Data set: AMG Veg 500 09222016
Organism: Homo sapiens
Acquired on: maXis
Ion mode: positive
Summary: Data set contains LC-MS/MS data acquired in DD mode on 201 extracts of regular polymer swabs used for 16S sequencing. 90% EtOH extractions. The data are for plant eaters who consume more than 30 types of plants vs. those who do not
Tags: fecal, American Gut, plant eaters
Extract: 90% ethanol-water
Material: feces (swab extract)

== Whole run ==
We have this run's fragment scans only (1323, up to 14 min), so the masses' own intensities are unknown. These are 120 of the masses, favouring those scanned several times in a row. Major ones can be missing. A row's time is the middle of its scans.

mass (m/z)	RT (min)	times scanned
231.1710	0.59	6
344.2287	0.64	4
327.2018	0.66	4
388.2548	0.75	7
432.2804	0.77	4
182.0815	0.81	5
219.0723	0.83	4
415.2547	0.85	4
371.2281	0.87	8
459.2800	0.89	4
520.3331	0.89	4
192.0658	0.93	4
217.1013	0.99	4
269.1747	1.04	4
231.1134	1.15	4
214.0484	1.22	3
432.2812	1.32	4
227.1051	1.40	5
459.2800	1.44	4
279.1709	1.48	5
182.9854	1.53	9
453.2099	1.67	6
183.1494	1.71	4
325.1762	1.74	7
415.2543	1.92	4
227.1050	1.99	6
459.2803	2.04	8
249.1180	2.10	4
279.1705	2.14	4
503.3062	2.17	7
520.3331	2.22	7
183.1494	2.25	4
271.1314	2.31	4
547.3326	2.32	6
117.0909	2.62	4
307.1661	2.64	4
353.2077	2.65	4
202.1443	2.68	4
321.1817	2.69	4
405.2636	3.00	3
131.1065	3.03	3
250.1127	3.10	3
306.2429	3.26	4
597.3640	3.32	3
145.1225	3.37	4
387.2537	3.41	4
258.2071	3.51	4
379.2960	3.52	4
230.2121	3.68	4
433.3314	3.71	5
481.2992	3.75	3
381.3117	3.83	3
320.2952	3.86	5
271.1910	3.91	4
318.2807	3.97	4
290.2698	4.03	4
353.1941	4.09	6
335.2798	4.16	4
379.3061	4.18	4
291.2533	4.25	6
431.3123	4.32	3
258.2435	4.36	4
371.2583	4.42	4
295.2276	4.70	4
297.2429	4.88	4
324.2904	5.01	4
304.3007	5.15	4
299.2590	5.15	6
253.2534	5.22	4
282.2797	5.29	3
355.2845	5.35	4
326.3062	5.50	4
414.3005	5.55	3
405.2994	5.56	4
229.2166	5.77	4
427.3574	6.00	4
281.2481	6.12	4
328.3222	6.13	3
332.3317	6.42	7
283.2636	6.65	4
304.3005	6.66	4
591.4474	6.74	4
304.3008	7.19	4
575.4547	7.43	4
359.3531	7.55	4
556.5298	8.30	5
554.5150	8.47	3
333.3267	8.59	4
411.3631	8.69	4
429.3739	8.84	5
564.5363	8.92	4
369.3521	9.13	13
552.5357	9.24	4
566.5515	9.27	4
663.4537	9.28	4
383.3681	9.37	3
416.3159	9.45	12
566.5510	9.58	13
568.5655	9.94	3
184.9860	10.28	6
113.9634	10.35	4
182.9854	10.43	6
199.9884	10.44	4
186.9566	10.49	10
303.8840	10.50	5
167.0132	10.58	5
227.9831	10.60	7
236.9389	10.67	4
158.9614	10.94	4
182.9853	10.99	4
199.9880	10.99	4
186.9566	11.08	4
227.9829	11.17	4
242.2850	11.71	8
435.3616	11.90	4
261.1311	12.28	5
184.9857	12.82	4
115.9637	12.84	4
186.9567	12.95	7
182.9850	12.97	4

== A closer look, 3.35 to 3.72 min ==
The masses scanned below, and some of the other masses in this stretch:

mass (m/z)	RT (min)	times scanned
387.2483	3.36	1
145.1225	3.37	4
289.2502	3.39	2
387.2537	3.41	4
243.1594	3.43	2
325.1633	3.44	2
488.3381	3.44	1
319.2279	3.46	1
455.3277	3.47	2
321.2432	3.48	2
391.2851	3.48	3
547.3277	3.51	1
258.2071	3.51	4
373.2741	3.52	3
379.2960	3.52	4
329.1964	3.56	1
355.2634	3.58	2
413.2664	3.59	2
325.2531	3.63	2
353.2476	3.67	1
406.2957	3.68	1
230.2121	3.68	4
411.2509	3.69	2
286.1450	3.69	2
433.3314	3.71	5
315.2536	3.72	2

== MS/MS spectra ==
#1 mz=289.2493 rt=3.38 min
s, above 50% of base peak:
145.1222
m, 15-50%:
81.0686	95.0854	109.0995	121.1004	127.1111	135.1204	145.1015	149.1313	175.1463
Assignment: By mass alone: 145.1222 C8H17O2+, 95.0854 C7H11+. No formula scored well. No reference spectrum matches.

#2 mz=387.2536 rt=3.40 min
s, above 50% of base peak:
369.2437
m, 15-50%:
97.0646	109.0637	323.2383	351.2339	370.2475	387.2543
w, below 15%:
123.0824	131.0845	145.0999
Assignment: Composition C24H35O4+; not identified further. A better scan would help confirm this. (p = 0.98).
Peak assignments: 97.0646 C6H9O+; 109.0637 C7H9O+; 131.0845 C10H11+; 369.2437 C24H33O3+ loss of H2O; 387.2543 C24H35O4+ precursor
Chance of each structure for C24H34O4 [M+H]+: Bufalin, CC12CCC(O)CC1CCC1C2CCC2(C)C(c3ccc(=O)oc3)CCC12O, p=0.25; something else, p=0.75

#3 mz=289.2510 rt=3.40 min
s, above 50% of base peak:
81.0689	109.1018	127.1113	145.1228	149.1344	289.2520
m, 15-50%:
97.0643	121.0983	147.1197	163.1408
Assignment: By mass alone: 145.1228 C8H17O2+, 109.1018 C8H13+. No formula scored well. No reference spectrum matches.

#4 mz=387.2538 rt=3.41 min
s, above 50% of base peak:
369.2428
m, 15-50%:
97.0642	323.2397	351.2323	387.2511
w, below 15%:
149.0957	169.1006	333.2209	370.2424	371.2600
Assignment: Composition C24H35O4+; not identified further. (p = 1.00).
Peak assignments: 97.0642 C6H9O+; 149.0957 C10H13O+; 169.1006 C13H13+; 333.2209 C24H29O+ loss of 3 H2O; 351.2323 C24H31O2+ loss of 2 H2O; 369.2428 C24H33O3+ loss of H2O; 387.2511 C24H35O4+ precursor

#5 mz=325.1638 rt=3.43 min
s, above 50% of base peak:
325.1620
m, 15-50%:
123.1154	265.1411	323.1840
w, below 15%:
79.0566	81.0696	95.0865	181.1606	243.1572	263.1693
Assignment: Tentative composition C15H26NaO6+. A better scan would help confirm this.

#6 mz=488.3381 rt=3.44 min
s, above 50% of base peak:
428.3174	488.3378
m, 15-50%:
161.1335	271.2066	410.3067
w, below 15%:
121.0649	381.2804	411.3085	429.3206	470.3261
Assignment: C29H46NO5+; most likely C29H45NO5 as [M+H]+. No structure assigned. (p = 0.95). Likely class: Steroids and steroid derivatives.
Peak assignments: 121.0649 C8H9O+; 271.2066 C19H27O+; 410.3067 C27H40NO2+ loss of C2H6O3; 428.3174 C27H42NO3+ loss of C2H4O2; 470.3261 C29H44NO4+ loss of H2O; 488.3378 C29H46NO5+ precursor

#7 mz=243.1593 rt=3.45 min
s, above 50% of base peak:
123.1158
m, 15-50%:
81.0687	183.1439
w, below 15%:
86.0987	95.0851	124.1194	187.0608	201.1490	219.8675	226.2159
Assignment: Composition C13H23O4+; not identified further. A better scan would help confirm this. (p = 0.98).
Peak assignments: 95.0851 C7H11+; 123.1158 C9H15+; 201.1490 C11H21O3+ loss of C2H2O

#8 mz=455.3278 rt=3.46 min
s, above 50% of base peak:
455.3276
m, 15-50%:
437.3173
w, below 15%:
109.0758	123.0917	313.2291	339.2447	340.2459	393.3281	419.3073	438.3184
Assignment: Mass differences fit H2O to 437.3173. By mass alone: 123.0917 C7H11N2+, 109.0758 C6H9N2+. No formula scored well. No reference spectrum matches.

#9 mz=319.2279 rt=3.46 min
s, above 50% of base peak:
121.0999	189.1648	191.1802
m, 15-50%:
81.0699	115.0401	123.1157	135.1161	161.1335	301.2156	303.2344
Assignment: Mass differences fit H2O to 301.2156. By mass alone: 135.1161 C10H15+, 81.0699 C6H9+. No formula scored well. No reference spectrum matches.

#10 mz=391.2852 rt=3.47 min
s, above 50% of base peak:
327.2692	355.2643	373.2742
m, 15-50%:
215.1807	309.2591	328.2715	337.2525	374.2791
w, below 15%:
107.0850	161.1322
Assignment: Level 3: C24H38O4 | [M+H]+ | 12-Ketolithocholic acid or isomer | CC(CCC(=O)O)C1CCC2C3CCC4CC(O)CCC4(C)C3CC(=O)C12C. (Lipids and lipid-like molecules / Steroids and steroid derivatives).
Peak assignments: 107.0850 C8H11+; 161.1322 C12H17+; 327.2692 C23H35O+ loss of CH2O2 + H2O; 337.2525 C24H33O+ loss of 3 H2O; 355.2643 C24H35O2+ loss of 2 H2O; 373.2742 C24H37O3+ loss of H2O

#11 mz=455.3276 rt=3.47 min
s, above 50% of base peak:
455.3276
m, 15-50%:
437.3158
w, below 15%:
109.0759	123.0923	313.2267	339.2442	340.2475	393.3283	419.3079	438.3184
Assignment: Formula only (level 4): C28H42N2O3, [M+H]+.
Peak assignments: 109.0759 C6H9N2+; 123.0923 C7H11N2+; 313.2267 C20H29N2O+; 339.2442 C22H31N2O+; 437.3158 C28H41N2O2+ loss of H2O; 455.3276 C28H43N2O3+ precursor

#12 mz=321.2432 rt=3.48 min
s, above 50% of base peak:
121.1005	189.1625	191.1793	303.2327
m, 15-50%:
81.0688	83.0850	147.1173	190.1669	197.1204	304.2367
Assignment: C20H33O3+; most likely C20H32O3 as [M+H]+. No structure assigned. (p = 0.80).
Peak assignments: 83.0850 C6H11+; 121.1005 C9H13+; 147.1173 C11H15+; 191.1793 C14H23+; 303.2327 C20H31O2+ loss of H2O

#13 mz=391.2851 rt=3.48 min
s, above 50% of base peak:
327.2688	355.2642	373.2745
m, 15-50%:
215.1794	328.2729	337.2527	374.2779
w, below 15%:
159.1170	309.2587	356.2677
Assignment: Formula C24H38O4, ion [M+H]+. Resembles 12-Ketolithocholic acid (CC(CCC(=O)O)C1CCC2C3CCC4CC(O)CCC4(C)C3CC(=O)C12C) but not peak for peak; possibly an isomer. Compound class: Lipids and lipid-like molecules / Steroids and steroid derivatives.
Peak assignments: 159.1170 C12H15+; 215.1794 C16H23+; 309.2587 C23H33+; 327.2688 C23H35O+ loss of CH2O2 + H2O; 337.2527 C24H33O+ loss of 3 H2O; 355.2642 C24H35O2+ loss of 2 H2O; 373.2745 C24H37O3+ loss of H2O

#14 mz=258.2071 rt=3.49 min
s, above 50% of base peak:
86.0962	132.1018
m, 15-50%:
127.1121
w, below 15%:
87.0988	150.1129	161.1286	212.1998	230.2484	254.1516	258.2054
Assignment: C14H28NO3+; most likely C14H27NO3 as [M+H]+. No structure assigned. (p = 0.98). Likely class: Carboxylic acids and derivatives.
Peak assignments: 86.0962 C5H12N+; 127.1121 C8H15O+; 132.1018 C6H14NO2+; 150.1129 C6H16NO3+; 212.1998 C13H26NO+ loss of CH2O2; 258.2054 C14H28NO3+ precursor
Chance of each structure for C14H27NO3 [M+H]+: Leu-C8:0, CCCCCCCC(=O)NC(CC(C)C)C(=O)O, p=0.14; 3-methyl-2-(octanoylamino)pentanoic acid, CCCCCCCC(=O)NC(C(=O)O)C(C)CC (in silico), p=0.06; something else, p=0.80

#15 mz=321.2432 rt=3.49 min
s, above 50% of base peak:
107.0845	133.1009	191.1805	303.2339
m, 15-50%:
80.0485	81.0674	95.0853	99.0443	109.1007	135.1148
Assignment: Composition C20H33O3+; not identified further.

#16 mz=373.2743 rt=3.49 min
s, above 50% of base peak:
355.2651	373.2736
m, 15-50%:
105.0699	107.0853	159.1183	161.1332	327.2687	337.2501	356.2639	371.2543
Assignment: Appears at about the same time as scan 10, and the two masses fit one molecule, C24H38O4, as [M+H]+ there and [M+H-H2O]+ here. So this ion is probably C24H37O3+.

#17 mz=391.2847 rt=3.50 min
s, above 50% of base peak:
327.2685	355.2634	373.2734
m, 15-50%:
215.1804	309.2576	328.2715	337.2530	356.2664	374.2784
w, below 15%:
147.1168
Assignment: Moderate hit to 12-Ketolithocholic acid, CC(CCC(=O)O)C1CCC2C3CCC4CC(O)CCC4(C)C3CC(=O)C12C; C24H38O4 as [M+H]+. The formula is firmer than the structure. (Lipids and lipid-like molecules / Steroids and steroid derivatives).
Peak assignments: 147.1168 C11H15+; 309.2576 C23H33+; 327.2685 C23H35O+ loss of CH2O2 + H2O; 337.2530 C24H33O+ loss of 3 H2O; 355.2634 C24H35O2+ loss of 2 H2O; 373.2734 C24H37O3+ loss of H2O

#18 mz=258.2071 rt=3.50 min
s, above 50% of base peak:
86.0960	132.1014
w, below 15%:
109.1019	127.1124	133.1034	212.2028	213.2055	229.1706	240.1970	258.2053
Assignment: C14H28NO3+; most likely C14H27NO3 as [M+H]+. No structure assigned. (p = 0.97). Likely class: Carboxylic acids and derivatives.
Peak assignments: 86.0960 C5H12N+; 109.1019 C8H13+; 127.1124 C8H15O+; 132.1014 C6H14NO2+; 258.2053 C14H28NO3+ precursor
Chance of each structure for C14H27NO3 [M+H]+: Leu-C8:0, CCCCCCCC(=O)NC(CC(C)C)C(=O)O, p=0.14; 3-methyl-2-(octanoylamino)pentanoic acid, CCCCCCCC(=O)NC(C(=O)O)C(C)CC (in silico), p=0.06; something else, p=0.80

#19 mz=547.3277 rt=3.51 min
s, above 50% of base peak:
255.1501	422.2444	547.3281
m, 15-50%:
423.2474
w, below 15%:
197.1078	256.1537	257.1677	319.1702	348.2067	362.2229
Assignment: C32H43N4O4+; most likely C32H42N4O4 as [M+H]+. No structure assigned. (p = 0.76). Likely class: Tetrapyrroles and derivatives.
Peak assignments: 197.1078 C13H13N2+; 255.1501 C16H19N2O+; 319.1702 C22H23O2+; 348.2067 C22H26N3O+; 362.2229 C23H28N3O+; 422.2444 C25H32N3O3+; 547.3281 C32H43N4O4+ precursor

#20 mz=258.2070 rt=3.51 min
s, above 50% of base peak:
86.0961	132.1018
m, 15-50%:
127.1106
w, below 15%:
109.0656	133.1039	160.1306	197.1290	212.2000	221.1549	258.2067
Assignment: C14H28NO3+; most likely C14H27NO3 as [M+H]+. No structure assigned. (p = 0.99). Likely class: Carboxylic acids and derivatives.
Peak assignments: 86.0961 C5H12N+; 132.1018 C6H14NO2+; 212.2000 C13H26NO+ loss of CH2O2; 258.2067 C14H28NO3+ precursor
Chance of each structure for C14H27NO3 [M+H]+: Leu-C8:0, CCCCCCCC(=O)NC(CC(C)C)C(=O)O, p=0.14; 3-methyl-2-(octanoylamino)pentanoic acid, CCCCCCCC(=O)NC(C(=O)O)C(C)CC (in silico), p=0.06; something else, p=0.80

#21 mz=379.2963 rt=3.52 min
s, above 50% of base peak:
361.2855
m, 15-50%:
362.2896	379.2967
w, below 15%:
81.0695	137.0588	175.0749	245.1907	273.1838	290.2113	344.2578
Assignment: C22H39N2O3+; most likely C22H38N2O3 as [M+H]+. No structure assigned. (p = 0.79).
Peak assignments: 81.0695 C6H9+; 137.0588 C8H9O2+; 175.0749 C11H11O2+; 245.1907 C17H25O+; 290.2113 C18H28NO2+ loss of C4H11NO; 344.2578 C22H34NO2+ loss of H2O + NH3; 361.2855 C22H37N2O2+ loss of H2O; 379.2967 C22H39N2O3+ precursor

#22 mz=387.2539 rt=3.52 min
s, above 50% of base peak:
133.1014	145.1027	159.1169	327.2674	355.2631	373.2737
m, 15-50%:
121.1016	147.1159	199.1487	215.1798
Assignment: Composition C24H35O4+; not identified further. (p = 1.00). Likely class: Steroids and steroid derivatives.
Peak assignments: 121.1016 C9H13+; 133.1014 C10H13+; 147.1159 C11H15+; 159.1169 C12H15+; 199.1487 C15H19+; 215.1798 C16H23+
Chance of each structure for C24H34O4 [M+H]+: Bufalin, CC12CCC(O)CC1CCC1C2CCC2(C)C(c3ccc(=O)oc3)CCC12O, p=0.28; something else, p=0.72

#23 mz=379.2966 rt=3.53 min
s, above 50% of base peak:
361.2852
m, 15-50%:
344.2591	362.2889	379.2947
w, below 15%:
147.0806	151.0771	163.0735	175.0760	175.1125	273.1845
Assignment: C22H39N2O3+; most likely C22H38N2O3 as [M+H]+. No structure assigned. (p = 0.79).
Peak assignments: 147.0806 C10H11O+; 175.0760 C11H11O2+; 175.1125 C12H15O+; 344.2591 C22H34NO2+ loss of H2O + NH3; 361.2852 C22H37N2O2+ loss of H2O; 379.2947 C22H39N2O3+ precursor

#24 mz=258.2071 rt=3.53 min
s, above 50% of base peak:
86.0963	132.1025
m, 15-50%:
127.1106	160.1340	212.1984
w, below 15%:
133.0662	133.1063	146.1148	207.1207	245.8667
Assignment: By mass alone: 132.1025 C6H14NO2+, 86.0963 C5H12N+. Commonly read as 86.0963 (leucine or isoleucine immonium), though other structures fit. Ranked ion formulas (unconfirmed): C14H28NO3+, score 0.42. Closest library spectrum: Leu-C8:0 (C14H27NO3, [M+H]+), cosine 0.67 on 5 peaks; too weak to name it.

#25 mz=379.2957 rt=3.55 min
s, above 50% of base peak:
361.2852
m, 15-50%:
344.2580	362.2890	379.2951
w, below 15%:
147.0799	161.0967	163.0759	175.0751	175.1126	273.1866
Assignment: C22H39N2O3+; most likely C22H38N2O3 as [M+H]+. No structure assigned. (p = 0.79).
Peak assignments: 147.0799 C10H11O+; 161.0967 C11H13O+; 163.0759 C10H11O2+; 175.0751 C11H11O2+; 344.2580 C22H34NO2+ loss of H2O + NH3; 361.2852 C22H37N2O2+ loss of H2O; 379.2951 C22H39N2O3+ precursor

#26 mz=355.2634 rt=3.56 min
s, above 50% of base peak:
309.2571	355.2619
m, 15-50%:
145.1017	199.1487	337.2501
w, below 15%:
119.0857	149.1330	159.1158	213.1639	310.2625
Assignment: [M+H-2H2O]+ of C24H38O4; best candidate, uncertain: 12-Ketolithocholic acid, CC(CCC(=O)O)C1CCC2C3CCC4CC(O)CCC4(C)C3CC(=O)C12C. (p = 0.69). Likely class: Steroids and steroid derivatives.
Peak assignments: 119.0857 C9H11+; 145.1017 C11H13+; 149.1330 C11H17+; 159.1158 C12H15+; 199.1487 C15H19+; 213.1639 C16H21+; 309.2571 C23H33+ loss of CH2O2; 355.2619 C24H35O2+ precursor
Chance of each structure for C24H38O4 [M+H-2H2O]+: 12-Ketolithocholic acid, CC(CCC(=O)O)C1CCC2C3CCC4CC(O)CCC4(C)C3CC(=O)C12C, p=0.69; something else, p=0.31

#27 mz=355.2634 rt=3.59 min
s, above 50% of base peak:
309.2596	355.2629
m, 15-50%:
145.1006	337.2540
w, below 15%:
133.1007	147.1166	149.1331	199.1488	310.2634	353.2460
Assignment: [M+H-2H2O]+ of C24H38O4; best candidate, uncertain: 12-Ketolithocholic acid, CC(CCC(=O)O)C1CCC2C3CCC4CC(O)CCC4(C)C3CC(=O)C12C.

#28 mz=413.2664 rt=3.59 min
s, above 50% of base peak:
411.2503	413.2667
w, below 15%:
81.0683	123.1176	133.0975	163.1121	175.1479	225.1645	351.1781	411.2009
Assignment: Composition C24H38NaO4+; not identified further.

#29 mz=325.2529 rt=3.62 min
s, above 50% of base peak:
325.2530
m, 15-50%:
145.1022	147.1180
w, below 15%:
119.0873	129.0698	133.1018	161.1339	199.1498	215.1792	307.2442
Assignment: Tentative composition C23H33O+. Possibly formed in the source.

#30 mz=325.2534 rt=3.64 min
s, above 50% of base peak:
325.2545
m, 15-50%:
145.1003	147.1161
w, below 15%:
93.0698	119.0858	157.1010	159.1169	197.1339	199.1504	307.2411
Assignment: Mass differences fit H2O to 307.2411. Ranked ion formulas (unconfirmed): C23H33O+, score 0.95. Under C23H33O+: peaks explained: 307.2411 C23H31+, 159.1169 C12H15+, 157.1010 C12H13+, 147.1161 C11H15+, 145.1003 C11H13+, 119.0858 C9H11+, 93.0698 C7H9+. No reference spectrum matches.

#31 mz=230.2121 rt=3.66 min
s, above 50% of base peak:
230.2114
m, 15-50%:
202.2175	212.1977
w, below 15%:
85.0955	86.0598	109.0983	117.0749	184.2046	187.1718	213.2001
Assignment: Composition C13H28NO2+; not identified further. A better scan would help confirm this.

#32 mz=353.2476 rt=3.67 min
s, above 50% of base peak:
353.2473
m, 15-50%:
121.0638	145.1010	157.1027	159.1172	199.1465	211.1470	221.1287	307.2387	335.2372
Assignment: Composition C24H33O2+; not identified further.

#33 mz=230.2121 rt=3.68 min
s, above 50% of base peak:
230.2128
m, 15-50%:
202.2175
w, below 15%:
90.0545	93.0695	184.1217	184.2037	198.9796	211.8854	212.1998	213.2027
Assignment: Composition C13H28NO2+; not identified further. A better scan would help confirm this.

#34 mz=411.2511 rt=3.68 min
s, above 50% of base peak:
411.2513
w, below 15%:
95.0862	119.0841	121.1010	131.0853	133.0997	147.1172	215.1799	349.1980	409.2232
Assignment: Tentative composition C24H36NaO4+.

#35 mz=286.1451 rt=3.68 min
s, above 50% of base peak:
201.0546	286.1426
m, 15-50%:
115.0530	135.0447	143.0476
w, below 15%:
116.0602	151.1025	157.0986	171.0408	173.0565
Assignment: Composition C17H20NO3+; not identified further. A better scan would help confirm this. (p = 0.92).
Peak assignments: 135.0447 C8H7O2+; 201.0546 C12H9O3+ loss of C5H11N; 286.1426 C17H20NO3+ precursor

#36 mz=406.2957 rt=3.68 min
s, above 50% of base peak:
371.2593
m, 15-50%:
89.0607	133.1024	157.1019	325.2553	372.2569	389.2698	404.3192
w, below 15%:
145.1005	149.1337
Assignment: C24H40NO4+; most likely C24H36O4 as [M+NH4]+. No structure assigned. (p = 0.84).
Peak assignments: 145.1005 C11H13+; 157.1019 C12H13+; 371.2593 C24H35O3+ loss of H2O + NH3; 389.2698 C24H37O4+ loss of NH3
Chance of each structure for C24H36O4 [M+NH4]+: 3,12-Diketocholanic acid, CC(CCC(=O)O)C1CCC2C3CCC4CC(=O)CCC4(C)C3CC(=O)C12C, p=0.25; 3,7-Diketocholanic acid, CC(CCC(=O)O)C1CCC2C3C(=O)CC4CC(=O)CCC4(C)C3CCC12C, p=0.11; 3,6-Diketocholanic acid, CC(CCC(=O)O)C1CCC2C3CC(=O)C4CC(=O)CCC4(C)C3CCC12C, p=0.06; CC(CCC(=O)O)C1CCC2C3CCC4CCCC(=O)C4(C)C3CC(=O)C12C, p=0.04; something else, p=0.54

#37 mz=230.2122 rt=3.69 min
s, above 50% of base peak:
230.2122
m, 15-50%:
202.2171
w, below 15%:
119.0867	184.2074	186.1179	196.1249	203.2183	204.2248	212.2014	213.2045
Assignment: C13H28NO2+; most likely C13H27NO2 as [M+H]+. No structure assigned. A better scan would help confirm this. (p = 0.89).
Peak assignments: 202.2171 C12H28NO+ loss of CO; 212.2014 C13H26NO+ loss of H2O; 230.2122 C13H28NO2+ precursor

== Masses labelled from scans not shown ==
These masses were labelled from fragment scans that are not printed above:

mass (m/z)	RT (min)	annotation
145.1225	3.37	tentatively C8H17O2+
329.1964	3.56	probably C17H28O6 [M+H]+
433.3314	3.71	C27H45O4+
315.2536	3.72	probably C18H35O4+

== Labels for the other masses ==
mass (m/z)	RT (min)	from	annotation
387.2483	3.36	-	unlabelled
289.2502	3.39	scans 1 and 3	unlabelled
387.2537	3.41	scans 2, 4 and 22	probably C24H35O4+
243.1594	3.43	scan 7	probably C13H23O4+
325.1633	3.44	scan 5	tentatively C15H26NaO6+
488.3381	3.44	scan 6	probably C29H45NO5 [M+H]+
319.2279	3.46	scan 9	unlabelled
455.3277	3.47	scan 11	probably C28H42N2O3 [M+H]+
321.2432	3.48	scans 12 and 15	probably C20H32O3 [M+H]+
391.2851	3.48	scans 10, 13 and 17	tentatively 12-Ketolithocholic acid or an isomer, C24H38O4 [M+H]+
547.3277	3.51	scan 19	probably C32H42N4O4 [M+H]+
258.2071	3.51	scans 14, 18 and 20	probably C14H27NO3 [M+H]+
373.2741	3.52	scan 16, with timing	probably [M+H-H2O]+ of the molecule that gives 391.2851 (tentatively 12-Ketolithocholic acid or an isomer)
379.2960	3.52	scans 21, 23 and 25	probably C22H38N2O3 [M+H]+
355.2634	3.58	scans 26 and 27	tentatively 12-Ketolithocholic acid, C24H38O4 [M+H-2H2O]+
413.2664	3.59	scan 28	probably C24H38NaO4+
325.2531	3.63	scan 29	tentatively C23H33O+
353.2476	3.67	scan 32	probably C24H33O2+
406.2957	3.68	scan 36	probably C24H36O4 [M+NH4]+
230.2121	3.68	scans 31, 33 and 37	probably C13H27NO2 [M+H]+
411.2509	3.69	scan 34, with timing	probably [M+Na]+ of the molecule that gives 406.2957 (C24H36O4)
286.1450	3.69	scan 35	probably C17H20NO3+

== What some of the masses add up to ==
- At 3.48 min, 2 masses probably come from one molecule, tentatively 12-Ketolithocholic acid or an isomer (C24H38O4): 391.2851 [M+H]+ and 373.2741 [M+H-H2O]+.
- At 3.68 min, 2 masses probably come from one molecule, C24H36O4: 406.2957 [M+NH4]+ and 411.2509 [M+Na]+.